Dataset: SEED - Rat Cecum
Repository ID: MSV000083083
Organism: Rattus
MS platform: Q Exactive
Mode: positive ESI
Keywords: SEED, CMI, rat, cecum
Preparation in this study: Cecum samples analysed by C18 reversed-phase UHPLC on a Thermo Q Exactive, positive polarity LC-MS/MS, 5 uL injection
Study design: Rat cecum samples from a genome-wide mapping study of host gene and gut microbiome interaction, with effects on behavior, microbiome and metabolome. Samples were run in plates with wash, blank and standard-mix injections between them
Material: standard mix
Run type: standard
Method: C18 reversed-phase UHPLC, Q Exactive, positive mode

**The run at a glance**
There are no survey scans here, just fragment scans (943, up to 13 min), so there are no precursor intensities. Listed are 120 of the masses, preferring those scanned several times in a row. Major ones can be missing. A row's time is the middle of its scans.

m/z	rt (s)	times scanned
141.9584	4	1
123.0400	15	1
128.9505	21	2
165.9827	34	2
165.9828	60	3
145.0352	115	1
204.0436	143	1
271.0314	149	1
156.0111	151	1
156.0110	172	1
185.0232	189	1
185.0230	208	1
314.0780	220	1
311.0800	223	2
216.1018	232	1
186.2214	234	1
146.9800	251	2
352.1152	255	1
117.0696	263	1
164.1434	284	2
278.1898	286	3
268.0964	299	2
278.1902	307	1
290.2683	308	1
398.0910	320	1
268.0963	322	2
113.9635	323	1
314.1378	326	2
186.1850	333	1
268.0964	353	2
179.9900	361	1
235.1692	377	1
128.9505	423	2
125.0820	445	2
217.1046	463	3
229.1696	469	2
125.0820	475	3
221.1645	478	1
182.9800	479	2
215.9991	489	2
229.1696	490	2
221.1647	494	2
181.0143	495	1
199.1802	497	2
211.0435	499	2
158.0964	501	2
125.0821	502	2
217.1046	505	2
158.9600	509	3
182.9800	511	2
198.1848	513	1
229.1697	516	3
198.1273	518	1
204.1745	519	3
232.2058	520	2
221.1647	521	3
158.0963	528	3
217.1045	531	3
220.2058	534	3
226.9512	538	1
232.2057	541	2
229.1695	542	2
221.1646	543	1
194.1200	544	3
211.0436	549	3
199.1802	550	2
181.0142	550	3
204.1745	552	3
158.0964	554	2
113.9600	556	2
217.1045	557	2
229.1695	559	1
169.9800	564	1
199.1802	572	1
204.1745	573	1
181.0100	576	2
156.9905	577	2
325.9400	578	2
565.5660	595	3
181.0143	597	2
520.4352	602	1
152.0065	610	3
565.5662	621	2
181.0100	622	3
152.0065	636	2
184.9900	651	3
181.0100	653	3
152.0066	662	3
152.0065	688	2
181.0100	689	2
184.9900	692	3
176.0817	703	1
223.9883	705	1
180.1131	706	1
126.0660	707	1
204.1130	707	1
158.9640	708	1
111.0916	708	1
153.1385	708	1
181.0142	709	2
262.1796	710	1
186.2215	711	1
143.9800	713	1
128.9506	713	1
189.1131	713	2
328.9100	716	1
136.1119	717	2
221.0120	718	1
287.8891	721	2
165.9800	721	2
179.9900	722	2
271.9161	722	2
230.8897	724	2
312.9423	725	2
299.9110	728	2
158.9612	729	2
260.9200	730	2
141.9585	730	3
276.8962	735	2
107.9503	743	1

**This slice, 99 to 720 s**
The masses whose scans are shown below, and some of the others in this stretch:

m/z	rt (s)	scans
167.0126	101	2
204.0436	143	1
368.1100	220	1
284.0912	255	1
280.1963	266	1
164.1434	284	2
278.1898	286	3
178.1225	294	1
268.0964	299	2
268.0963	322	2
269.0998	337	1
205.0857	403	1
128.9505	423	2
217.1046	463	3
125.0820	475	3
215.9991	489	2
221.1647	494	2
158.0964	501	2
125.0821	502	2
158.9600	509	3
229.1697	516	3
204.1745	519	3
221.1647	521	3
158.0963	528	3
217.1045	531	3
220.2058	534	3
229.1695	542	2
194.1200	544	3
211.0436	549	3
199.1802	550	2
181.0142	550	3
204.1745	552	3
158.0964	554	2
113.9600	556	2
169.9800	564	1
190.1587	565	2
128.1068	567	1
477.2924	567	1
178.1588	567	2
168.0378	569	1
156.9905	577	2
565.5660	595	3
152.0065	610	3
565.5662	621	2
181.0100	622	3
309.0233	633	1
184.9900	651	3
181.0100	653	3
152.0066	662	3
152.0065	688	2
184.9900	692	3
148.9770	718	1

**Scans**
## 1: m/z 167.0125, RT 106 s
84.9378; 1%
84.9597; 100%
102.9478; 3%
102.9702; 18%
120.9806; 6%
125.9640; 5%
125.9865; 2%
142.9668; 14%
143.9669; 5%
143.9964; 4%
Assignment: Reads as inorganic or metal-containing ion.

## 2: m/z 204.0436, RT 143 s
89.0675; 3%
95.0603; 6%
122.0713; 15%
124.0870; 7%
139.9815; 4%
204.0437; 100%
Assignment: C6H10N3O3S+; most likely C6H9N3O3S as [M+H]+. No structure assigned.
Assigned peaks: 95.0603: C5H7N2+; 122.0713: C6H8N3+; 124.0870: C6H10N3+; 204.0437: C6H10N3O3S+ (precursor)
Ranked candidates for C6H9N3O3S [M+H]+: (4-amino-2-methylpyrimidin-5-yl)methanesulfonic acid, Cc1ncc(CS(=O)(=O)O)c(N)n1 (5%); 2,3,5-triaminobenzenesulfonic acid, Nc1cc(N)c(N)c(S(=O)(=O)O)c1 (4%); 3,4,5-triaminobenzenesulfonic acid, Nc1cc(S(=O)(=O)O)cc(N)c1N (4%); 2,4,5-triaminobenzenesulfonic acid, Nc1cc(N)c(S(=O)(=O)O)cc1N (3%); other (84%)

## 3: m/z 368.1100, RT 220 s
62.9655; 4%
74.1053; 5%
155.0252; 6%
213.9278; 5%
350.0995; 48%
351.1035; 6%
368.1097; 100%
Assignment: Best ion formula, uncertain: C18H19NNaO6+.
Assigned peaks: 350.0995: C18H17NNaO5+; 368.1097: C18H19NNaO6+ (precursor)

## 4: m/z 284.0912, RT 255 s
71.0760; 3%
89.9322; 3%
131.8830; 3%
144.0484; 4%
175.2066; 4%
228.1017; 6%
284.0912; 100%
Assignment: Best ion formula, uncertain: C16H14NO4+.

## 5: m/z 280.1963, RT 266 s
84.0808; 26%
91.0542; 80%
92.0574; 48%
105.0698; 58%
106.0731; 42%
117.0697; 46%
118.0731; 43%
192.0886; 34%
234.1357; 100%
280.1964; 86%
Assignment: No annotation.

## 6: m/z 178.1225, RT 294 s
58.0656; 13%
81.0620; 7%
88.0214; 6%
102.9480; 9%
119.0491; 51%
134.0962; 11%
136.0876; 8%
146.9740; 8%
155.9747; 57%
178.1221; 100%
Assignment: Ion formula C11H16NO+; adduct and structure open.

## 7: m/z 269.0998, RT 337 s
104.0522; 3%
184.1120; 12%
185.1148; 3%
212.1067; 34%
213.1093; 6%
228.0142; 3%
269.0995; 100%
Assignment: C16H14NO3+; most likely C16H13NO3 as [M+H]+. No structure assigned. The selected precursor is its M+1 isotope peak.

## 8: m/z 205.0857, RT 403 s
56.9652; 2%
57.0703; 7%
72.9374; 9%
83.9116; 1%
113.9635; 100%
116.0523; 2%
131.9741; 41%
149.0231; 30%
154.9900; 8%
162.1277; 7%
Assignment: Ion formula C12H13O3+; adduct and structure open. A better scan would help confirm this. Much of the strong signal is not assigned to this ion.

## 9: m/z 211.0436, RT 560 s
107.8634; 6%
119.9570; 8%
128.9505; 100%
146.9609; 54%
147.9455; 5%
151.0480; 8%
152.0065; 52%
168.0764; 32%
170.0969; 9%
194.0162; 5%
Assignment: Reads as inorganic or metal-containing ion.

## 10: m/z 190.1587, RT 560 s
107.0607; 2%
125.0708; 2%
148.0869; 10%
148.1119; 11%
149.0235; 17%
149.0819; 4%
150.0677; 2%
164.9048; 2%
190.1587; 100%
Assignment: Ion formula C13H20N+; adduct and structure open. A better scan would help confirm this.

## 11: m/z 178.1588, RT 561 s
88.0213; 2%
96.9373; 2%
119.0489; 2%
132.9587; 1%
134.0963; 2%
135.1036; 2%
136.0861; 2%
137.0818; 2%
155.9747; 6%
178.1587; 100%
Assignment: Ion formula C12H20N+; adduct and structure open. A better scan would help confirm this.

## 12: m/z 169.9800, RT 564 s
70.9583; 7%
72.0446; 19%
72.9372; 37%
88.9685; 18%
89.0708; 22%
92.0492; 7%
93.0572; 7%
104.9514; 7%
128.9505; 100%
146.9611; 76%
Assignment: Reads as inorganic or metal-containing ion.

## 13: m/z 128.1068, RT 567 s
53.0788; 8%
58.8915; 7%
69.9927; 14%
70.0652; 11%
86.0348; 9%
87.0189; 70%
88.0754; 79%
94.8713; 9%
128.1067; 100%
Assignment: C7H14NO+; most likely C7H13NO as [M+H]+. No structure assigned.

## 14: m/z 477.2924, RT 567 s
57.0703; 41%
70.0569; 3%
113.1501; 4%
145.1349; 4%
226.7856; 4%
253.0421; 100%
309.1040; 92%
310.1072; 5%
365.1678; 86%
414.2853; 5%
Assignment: Best ion formula, uncertain: C28H43FO3P+.
Assigned peaks: 57.0703: C4H9+; 309.1040: C16H19FO3P+; 365.1678: C20H27FO3P+
Ranked candidates for C28H42FO3P [M+H]+: CC(C)(C)c1ccc(OP(=O)(F)Oc2ccc(C(C)(C)C)cc2C(C)(C)C)c(C(C)(C)C)c1 (49%); other (51%)

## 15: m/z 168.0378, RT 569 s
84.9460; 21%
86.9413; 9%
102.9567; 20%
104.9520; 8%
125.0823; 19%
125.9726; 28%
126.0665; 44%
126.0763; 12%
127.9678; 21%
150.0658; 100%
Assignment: Reads as inorganic or metal-containing ion. A better scan would help confirm this.

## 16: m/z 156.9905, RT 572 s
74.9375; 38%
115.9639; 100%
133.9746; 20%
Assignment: Reads as inorganic or metal-containing ion.

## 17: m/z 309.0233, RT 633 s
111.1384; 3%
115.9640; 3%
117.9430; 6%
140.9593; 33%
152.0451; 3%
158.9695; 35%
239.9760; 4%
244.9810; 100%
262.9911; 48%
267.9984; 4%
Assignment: Reads as inorganic or metal-containing ion.

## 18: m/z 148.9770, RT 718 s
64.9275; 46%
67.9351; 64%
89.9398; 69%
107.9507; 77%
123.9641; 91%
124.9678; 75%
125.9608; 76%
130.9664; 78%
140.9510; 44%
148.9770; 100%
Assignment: Reads as inorganic or metal-containing ion.

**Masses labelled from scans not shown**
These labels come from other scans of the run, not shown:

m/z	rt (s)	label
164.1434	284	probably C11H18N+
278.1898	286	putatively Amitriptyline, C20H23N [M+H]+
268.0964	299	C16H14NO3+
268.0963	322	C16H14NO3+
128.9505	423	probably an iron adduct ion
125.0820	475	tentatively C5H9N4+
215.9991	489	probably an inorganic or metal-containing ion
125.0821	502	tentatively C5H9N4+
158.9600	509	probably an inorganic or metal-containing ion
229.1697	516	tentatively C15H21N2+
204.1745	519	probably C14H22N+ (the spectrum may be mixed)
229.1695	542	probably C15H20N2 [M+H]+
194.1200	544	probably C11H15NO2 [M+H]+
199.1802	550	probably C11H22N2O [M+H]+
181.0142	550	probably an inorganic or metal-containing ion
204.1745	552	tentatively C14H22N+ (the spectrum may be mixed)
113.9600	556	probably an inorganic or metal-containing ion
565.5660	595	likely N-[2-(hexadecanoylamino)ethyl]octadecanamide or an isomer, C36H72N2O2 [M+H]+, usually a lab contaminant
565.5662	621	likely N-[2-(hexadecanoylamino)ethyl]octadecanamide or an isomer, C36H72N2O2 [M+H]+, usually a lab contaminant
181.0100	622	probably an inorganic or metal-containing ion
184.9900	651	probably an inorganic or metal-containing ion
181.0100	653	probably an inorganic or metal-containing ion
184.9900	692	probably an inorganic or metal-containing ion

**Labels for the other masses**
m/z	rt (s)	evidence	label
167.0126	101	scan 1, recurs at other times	probably an inorganic or metal-containing ion (perhaps background, or a peak's tail)
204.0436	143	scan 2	probably C6H9N3O3S [M+H]+
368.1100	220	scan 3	tentatively C18H19NNaO6+
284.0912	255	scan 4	tentatively C16H14NO4+
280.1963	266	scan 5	unassigned
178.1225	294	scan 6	probably C11H16NO+
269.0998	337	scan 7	perhaps an isotope peak of C16H14NO3+
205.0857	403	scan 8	probably C12H13O3+ (the spectrum may be mixed)
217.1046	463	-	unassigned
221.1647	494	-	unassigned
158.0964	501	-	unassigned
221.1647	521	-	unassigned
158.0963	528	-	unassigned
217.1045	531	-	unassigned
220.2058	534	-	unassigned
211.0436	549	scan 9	probably an inorganic or metal-containing ion
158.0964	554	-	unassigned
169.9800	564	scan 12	probably an inorganic or metal-containing ion
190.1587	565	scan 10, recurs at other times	probably C13H20N+ (perhaps background, or a peak's tail)
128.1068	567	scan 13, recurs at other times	probably C7H13NO [M+H]+ (perhaps background, or a peak's tail)
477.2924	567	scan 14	tentatively C28H43FO3P+
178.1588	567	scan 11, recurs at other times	probably C12H20N+ (perhaps background, or a peak's tail)
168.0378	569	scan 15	probably an inorganic or metal-containing ion
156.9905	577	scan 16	probably an inorganic or metal-containing ion
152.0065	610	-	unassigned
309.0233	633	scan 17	probably an inorganic or metal-containing ion
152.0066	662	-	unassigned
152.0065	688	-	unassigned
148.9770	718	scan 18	probably an inorganic or metal-containing ion